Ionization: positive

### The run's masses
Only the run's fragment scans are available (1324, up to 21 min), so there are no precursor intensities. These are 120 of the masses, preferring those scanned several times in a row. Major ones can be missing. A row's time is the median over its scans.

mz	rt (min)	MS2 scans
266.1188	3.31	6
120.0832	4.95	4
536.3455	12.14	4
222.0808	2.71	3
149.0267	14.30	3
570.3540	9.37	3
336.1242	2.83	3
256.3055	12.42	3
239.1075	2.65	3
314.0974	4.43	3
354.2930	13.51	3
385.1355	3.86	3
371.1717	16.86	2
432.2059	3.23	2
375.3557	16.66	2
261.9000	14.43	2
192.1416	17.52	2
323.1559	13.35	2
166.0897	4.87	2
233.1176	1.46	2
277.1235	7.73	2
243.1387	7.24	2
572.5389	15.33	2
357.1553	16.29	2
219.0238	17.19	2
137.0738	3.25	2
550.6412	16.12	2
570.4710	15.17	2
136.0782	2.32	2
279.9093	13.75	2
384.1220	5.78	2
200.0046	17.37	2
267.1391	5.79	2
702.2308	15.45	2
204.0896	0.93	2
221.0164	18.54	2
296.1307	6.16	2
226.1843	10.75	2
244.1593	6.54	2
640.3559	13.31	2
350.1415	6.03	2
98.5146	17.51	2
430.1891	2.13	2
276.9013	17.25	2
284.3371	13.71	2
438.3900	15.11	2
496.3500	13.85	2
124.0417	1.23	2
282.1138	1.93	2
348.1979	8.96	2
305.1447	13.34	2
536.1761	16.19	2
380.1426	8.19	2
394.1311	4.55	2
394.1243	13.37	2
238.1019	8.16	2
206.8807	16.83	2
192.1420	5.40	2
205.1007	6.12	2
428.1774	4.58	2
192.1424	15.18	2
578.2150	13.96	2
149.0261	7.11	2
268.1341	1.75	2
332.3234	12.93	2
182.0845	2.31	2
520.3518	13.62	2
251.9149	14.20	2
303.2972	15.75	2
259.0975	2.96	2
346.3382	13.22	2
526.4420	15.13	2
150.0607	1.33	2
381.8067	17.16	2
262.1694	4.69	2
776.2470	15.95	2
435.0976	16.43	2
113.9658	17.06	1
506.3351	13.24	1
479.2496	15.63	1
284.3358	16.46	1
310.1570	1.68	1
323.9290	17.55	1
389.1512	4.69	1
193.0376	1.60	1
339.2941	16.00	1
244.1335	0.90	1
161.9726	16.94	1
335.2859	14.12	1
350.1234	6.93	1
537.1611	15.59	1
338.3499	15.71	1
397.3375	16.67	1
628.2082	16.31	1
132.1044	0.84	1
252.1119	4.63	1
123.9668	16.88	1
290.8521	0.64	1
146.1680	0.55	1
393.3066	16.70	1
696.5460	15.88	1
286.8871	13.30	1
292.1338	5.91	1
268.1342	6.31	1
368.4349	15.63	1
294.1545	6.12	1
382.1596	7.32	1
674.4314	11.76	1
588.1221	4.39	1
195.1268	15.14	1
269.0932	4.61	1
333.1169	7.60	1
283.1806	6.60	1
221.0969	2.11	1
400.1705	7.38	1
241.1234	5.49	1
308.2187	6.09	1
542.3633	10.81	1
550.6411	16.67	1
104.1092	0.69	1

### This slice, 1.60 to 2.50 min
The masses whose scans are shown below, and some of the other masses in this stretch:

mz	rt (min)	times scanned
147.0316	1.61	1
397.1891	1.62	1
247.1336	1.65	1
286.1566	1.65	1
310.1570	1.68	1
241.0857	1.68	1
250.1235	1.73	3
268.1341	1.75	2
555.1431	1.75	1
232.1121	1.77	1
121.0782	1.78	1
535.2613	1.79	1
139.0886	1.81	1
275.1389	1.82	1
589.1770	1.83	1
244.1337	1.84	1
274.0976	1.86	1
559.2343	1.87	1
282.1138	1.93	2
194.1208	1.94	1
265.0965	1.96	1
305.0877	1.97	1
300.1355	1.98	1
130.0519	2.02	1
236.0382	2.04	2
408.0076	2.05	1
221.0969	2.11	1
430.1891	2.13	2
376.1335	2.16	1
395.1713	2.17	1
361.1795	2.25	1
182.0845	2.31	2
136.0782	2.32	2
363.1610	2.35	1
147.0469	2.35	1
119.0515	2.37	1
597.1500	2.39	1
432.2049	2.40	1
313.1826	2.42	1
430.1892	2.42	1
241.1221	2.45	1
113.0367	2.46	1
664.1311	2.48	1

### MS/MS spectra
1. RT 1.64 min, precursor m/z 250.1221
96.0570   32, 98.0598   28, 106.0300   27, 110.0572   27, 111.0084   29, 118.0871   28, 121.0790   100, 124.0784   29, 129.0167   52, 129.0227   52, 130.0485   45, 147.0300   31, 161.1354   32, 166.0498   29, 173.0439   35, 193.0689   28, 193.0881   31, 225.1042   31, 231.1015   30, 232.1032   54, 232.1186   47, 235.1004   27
Ion formula probably C12H16N3O3+. A better scan would help confirm this.

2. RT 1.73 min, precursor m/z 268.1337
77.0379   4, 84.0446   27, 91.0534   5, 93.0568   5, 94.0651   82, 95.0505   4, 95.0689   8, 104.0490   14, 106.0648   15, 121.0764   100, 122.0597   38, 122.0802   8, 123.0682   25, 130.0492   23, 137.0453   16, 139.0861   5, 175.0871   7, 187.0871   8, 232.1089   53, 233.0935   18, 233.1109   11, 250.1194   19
[M+H]+ of C12H17N3O4; best candidate, uncertain: Agaritine, NC(CCC(=O)NNc1ccc(CO)cc1)C(=O)O. Likely class: Carboxylic acids and derivatives.
Possible structures for C12H17N3O4 [M+H]+ (probability):
  Agaritine, NC(CCC(=O)NNc1ccc(CO)cc1)C(=O)O (51%)
  something else (49%)
Annotated peaks:
  77.0379 C6H5+
  84.0446 C4H6NO+
  91.0534 C7H7+
  94.0651 C6H8N+
  104.0490 C7H6N+
  106.0648 C7H8N+
  121.0764 C7H9N2+
  122.0597 C7H8NO+
  130.0492 C5H8NO3+
  139.0861 C7H11N2O+
  175.0871 C10H11N2O+ loss of C2H7NO3
  187.0871 C11H11N2O+
  232.1089 C12H14N3O2+ loss of 2 H2O
  233.0935 C12H13N2O3+ loss of H2O + NH3
  250.1194 C12H16N3O3+ loss of H2O

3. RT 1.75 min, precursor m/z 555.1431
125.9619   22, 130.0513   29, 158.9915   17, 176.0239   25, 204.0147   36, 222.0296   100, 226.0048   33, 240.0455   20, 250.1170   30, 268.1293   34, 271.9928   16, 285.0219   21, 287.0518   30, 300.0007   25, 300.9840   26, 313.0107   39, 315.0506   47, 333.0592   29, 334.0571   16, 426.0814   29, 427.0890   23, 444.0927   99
Candidate ion formulas, none certain: C22H27N4O11S+, score 0.10. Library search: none.

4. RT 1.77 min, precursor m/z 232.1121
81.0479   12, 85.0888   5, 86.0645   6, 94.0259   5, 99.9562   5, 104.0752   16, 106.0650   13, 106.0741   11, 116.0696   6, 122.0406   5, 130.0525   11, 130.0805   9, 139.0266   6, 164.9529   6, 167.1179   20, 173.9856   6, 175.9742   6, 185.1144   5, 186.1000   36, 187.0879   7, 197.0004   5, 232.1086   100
Ion formula probably C12H14N3O2+. A better scan would help confirm this.

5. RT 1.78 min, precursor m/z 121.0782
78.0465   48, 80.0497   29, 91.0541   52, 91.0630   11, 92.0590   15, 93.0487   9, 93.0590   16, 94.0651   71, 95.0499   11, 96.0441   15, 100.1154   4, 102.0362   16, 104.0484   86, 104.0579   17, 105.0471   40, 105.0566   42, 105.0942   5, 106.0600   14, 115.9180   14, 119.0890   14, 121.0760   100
Composition C7H9N2+; not identified further.
Annotated peaks:
  80.0497 C5H6N+ loss of C2H3N
  94.0651 C6H8N+ loss of HCN
  104.0484 C7H6N+ loss of NH3
  121.0760 precursor

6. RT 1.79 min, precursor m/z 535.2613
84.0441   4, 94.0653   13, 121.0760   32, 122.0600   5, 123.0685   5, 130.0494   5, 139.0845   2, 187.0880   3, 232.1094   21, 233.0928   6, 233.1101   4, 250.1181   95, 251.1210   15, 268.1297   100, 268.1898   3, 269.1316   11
Appears at about the same time as scan 2, and together they fit one molecule, C12H17N3O4, as [M+H]+ there and [2M+H]+ here. So this ion is probably C24H35N6O8+.
Annotated peaks:
  94.0653 C6H8N+
  121.0760 C7H9N2+
  122.0600 C7H8NO+
  130.0494 C5H8NO3+
  232.1094 C12H14N3O2+
  233.0928 C12H13N2O3+
  250.1181 C12H16N3O3+
  268.1297 C12H18N3O4+

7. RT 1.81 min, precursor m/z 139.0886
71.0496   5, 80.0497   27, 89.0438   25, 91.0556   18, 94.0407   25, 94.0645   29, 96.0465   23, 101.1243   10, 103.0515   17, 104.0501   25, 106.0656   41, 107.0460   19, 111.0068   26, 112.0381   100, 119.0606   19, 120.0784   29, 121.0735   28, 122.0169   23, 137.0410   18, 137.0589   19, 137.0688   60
Ion formula probably C7H11N2O+. A better scan would help confirm this. Some main peaks are unassigned, so the spectrum may be mixed.

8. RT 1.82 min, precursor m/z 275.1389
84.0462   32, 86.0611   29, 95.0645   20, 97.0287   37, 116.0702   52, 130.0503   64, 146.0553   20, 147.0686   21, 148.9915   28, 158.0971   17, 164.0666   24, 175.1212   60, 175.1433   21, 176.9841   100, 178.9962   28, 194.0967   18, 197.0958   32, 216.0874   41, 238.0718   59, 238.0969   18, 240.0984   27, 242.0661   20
Precursor loses H2O + NH3 to 240.0984. By mass alone: 116.0702 C5H10NO2+, 86.0611 C4H8NO+, 84.0462 C4H6NO+. Possible markers: 84.0462 (glutamate or glutamine fragment). Formula: undetermined. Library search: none.

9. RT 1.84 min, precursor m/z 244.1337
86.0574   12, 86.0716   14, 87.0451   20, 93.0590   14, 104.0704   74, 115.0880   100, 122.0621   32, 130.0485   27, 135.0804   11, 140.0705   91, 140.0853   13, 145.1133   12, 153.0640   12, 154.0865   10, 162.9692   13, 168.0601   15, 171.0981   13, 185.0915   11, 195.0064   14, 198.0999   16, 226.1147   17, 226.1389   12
Precursor loses C5H7NO3 to 115.0880. By mass alone: 104.0704 C4H10NO2+, 87.0451 C4H7O2+. Formula: undetermined. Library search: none.

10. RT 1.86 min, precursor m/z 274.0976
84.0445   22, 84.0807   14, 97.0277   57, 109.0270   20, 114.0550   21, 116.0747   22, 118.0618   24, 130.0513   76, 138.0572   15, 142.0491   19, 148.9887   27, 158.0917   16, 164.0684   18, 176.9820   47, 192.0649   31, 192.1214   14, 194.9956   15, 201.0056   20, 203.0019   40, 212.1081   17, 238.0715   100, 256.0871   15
Precursor loses H2O to 256.0871. By mass alone: 84.0807 C5H10N+. Candidate ion formulas, none certain: C10H17N3O4P+, score 0.33. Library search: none.

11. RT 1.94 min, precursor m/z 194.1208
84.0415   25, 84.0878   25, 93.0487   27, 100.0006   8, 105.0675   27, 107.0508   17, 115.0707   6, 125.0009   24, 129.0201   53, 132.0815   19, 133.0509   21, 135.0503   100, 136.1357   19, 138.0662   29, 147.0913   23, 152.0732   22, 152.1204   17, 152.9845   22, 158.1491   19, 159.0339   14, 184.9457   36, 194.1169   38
Ion formula probably C11H16NO2+. A better scan would help confirm this. Some main peaks are unassigned, so the spectrum may be mixed.

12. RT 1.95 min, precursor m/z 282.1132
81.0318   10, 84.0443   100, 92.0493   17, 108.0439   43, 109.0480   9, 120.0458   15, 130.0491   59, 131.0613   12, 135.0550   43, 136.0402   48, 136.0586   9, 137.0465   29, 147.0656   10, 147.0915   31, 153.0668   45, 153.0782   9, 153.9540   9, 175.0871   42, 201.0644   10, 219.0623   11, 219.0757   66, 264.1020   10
Precursor loses H2O to 264.1020, C5H7NO3 to 153.0668. Candidate ion formulas, none certain: C12H16N3O5+, score 0.18. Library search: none.

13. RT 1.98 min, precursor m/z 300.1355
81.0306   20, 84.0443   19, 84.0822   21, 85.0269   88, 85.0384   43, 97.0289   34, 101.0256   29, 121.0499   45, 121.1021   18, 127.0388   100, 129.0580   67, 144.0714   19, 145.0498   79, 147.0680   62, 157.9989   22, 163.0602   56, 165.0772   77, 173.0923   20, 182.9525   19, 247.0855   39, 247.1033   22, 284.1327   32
By mass alone: 121.1021 C9H13+, 85.0384 C3H5N2O+, 84.0822 C5H10N+. Possible markers: 84.0822 (lysine or pipecolate immonium). Formula: undetermined. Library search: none.

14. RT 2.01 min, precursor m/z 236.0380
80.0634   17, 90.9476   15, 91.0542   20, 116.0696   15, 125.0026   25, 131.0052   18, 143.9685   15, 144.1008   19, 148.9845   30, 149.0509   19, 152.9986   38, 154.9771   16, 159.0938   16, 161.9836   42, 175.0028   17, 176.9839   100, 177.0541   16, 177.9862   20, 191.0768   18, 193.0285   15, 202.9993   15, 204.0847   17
Precursor loses HNCO to 193.0285. Formula: undetermined. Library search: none.

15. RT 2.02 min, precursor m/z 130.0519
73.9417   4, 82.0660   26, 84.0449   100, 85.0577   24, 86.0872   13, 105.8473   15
Likely formula C5H7NO3 ([M+H]+, ion C5H8NO3+).
Possible structures for C5H7NO3 [M+H]+ (probability):
  Pyroglutamic acid, O=C1CCC(C(=O)O)N1 (13%)
  something else (87%)
Annotated peaks:
  84.0449 C4H6NO+ loss of CH2O2

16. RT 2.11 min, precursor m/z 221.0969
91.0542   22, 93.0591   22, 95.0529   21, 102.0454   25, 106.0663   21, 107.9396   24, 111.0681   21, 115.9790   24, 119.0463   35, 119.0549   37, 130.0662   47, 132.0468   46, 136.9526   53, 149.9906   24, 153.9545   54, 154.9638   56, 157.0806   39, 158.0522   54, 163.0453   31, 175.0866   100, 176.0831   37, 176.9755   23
Precursor loses CH2O2 + H2O to 157.0806. Formula: undetermined. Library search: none.

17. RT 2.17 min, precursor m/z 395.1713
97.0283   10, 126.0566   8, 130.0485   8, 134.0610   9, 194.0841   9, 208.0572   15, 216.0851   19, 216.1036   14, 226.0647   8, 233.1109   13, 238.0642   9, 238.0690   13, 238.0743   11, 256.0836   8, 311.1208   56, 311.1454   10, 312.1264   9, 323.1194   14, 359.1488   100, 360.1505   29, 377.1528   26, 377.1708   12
Ion formula probably C15H27N2O10+.
Annotated peaks:
  97.0283 C5H5O2+
  126.0566 C6H8NO2+
  130.0485 C5H8NO3+
  134.0610 C8H8NO+
  216.0851 C9H14NO5+
  216.1036 C13H14NO2+
  233.1109 C9H17N2O5+
  311.1454 C11H23N2O8+ loss of C4H4O2
  359.1488 C15H23N2O8+ loss of 2 H2O
  377.1528 C15H25N2O9+ loss of H2O

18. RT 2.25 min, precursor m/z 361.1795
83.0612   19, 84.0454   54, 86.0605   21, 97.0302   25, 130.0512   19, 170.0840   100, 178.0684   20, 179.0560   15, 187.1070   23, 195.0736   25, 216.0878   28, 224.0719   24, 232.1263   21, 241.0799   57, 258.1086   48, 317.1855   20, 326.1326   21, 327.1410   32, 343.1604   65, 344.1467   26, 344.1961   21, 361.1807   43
Precursor loses CO2 to 317.1855. By mass alone: 97.0302 C5H5O2+, 86.0605 C4H8NO+, 84.0454 C4H6NO+, 83.0612 C4H7N2+. Possible markers: 84.0454 (glutamate or glutamine fragment). Formula: undetermined. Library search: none.

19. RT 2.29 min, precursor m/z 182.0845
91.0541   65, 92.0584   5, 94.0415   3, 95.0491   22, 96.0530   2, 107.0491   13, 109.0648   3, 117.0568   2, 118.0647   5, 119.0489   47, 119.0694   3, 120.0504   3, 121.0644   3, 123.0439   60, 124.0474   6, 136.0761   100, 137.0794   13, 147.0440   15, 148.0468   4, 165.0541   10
C9H11NO3, seen as [M+H]+; assigned to Tyrosine, NC(Cc1ccc(O)cc1)C(=O)O. Likely class: Carboxylic acids and derivatives.
Possible structures for C9H11NO3 [M+H]+ (probability):
  Tyrosine, NC(Cc1ccc(O)cc1)C(=O)O (91%)
  something else (9%)
Annotated peaks:
  91.0541 C7H7+ benzyl/tropylium
  95.0491 C6H7O+ loss of C3H5NO2
  107.0491 C7H7O+ hydroxybenzyl
  118.0647 C8H8N+ loss of CH2O2 + H2O
  119.0489 C8H7O+ loss of CH5NO2
  123.0439 C7H7O2+ loss of C2H5NO
  136.0761 C8H10NO+ tyrosine immonium
  147.0440 C9H7O2+ loss of H2O + NH3
  165.0541 C9H9O3+ loss of NH3

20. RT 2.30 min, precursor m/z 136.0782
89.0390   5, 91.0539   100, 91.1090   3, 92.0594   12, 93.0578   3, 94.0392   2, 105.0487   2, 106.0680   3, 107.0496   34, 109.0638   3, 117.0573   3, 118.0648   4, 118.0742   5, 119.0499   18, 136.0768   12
Composition C8H10NO+; not identified further. May be an in-source fragment.
Annotated peaks:
  89.0390 C7H5+ loss of CH5NO
  91.0539 C7H7+ loss of CH3NO
  107.0496 C7H7O+ loss of CH3N
  118.0648 C8H8N+ loss of H2O
  119.0499 C8H7O+ loss of NH3
  136.0768 precursor

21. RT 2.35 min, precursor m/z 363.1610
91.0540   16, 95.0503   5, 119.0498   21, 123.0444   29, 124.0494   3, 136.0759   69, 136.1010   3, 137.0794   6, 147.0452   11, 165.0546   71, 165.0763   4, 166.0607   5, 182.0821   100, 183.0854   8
Comes out with scan 19, and the two masses fit one molecule, C9H11NO3, as [M+H]+ there and [2M+H]+ here. [2M+H]+ of C9H11NO3; best candidate, uncertain: Tyrosine, NC(Cc1ccc(O)cc1)C(=O)O. This ion alone may not settle the call.
Annotated peaks:
  91.0540 C7H7+
  95.0503 C6H7O+
  119.0498 C8H7O+
  123.0444 C7H7O2+
  136.0759 C8H10NO+
  147.0452 C9H7O2+
  165.0546 C9H9O3+
  182.0821 C9H12NO3+

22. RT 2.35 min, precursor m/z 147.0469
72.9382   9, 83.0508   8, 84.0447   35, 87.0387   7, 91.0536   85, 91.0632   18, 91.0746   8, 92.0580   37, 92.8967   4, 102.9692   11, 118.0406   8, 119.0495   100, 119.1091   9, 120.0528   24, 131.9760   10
Composition C9H7O2+; not identified further. A better scan would help confirm this.
Annotated peaks:
  91.0536 C7H7+ loss of C2O2
  119.0495 C8H7O+ loss of CO

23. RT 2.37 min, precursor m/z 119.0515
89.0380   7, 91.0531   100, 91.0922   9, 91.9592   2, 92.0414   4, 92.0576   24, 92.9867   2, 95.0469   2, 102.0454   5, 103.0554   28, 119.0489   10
Composition C8H7O+; not identified further. May be an in-source fragment.
Annotated peaks:
  89.0380 C7H5+ loss of CH2O
  91.0531 C7H7+ loss of CO
  119.0489 precursor

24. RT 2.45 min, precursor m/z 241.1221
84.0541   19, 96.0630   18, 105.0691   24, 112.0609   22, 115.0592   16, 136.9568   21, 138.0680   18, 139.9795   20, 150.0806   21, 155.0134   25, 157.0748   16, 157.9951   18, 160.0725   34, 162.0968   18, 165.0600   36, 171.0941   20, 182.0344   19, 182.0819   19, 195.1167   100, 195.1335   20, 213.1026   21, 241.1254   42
Precursor loses CH2O2 to 195.1167. By mass alone: 84.0541 C3H6N3+. Formula: undetermined. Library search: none.

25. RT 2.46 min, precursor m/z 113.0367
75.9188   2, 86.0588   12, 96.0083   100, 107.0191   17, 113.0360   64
[M+H]+ of C4H4N2O2; best candidate, uncertain: Uracil, O=c1cc[nH]c(=O)[nH]1. A better scan would help confirm this.
Possible structures for C4H4N2O2 [M+H]+ (probability):
  Uracil, O=c1cc[nH]c(=O)[nH]1 (57%)
  Cellocidin, NC(=O)C#CC(N)=O (3%)
  something else (40%)
Annotated peaks:
  96.0083 C4H2NO2+ loss of NH3
  113.0360 precursor

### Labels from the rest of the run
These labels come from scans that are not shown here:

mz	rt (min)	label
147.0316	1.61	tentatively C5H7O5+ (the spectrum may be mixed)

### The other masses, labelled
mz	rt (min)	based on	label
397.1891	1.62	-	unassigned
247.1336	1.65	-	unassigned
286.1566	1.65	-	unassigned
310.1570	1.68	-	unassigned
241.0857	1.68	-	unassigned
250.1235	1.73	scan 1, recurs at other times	tentatively C12H16N3O3+ (perhaps background, or a peak's tail)
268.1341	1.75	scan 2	tentatively Agaritine, C12H17N3O4 [M+H]+
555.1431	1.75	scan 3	unassigned
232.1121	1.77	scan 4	tentatively C12H14N3O2+
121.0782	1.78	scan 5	C7H9N2+
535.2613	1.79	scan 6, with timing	probably [2M+H]+ of the molecule that gives 268.1341 (tentatively Agaritine)
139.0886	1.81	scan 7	tentatively C7H11N2O+ (the spectrum may be mixed)
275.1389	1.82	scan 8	unassigned
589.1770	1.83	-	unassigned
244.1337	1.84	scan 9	unassigned
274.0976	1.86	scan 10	unassigned
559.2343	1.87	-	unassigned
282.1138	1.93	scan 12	unassigned
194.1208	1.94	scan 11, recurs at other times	tentatively C11H16NO2+ (the spectrum may be mixed) (perhaps background, or a peak's tail)
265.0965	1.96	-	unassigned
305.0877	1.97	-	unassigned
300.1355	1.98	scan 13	unassigned
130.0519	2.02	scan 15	probably C5H7NO3 [M+H]+
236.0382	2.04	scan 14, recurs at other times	unassigned (perhaps background, or a peak's tail)
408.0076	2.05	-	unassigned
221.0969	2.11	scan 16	unassigned
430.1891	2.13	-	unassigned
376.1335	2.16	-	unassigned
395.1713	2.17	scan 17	tentatively C15H27N2O10+
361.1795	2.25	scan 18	unassigned
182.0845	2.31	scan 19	Tyrosine, C9H11NO3 [M+H]+
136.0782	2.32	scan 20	C8H10NO+
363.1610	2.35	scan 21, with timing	probably [2M+H]+ of the molecule that gives 182.0845 (Tyrosine)
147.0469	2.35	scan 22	probably C9H7O2+
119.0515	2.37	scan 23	C8H7O+
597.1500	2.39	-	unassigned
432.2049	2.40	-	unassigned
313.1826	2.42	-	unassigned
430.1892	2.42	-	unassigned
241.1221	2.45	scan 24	unassigned
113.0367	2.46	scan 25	tentatively Uracil, C4H4N2O2 [M+H]+
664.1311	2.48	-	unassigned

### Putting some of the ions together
- At 1.75 min, 2 masses probably come from one molecule, tentatively Agaritine (C12H17N3O4): 268.1341 [M+H]+ and 535.2613 [2M+H]+.
- At 2.31 min, 2 masses probably come from one molecule, Tyrosine (C9H11NO3): 182.0845 [M+H]+ and 363.1610 [2M+H]+.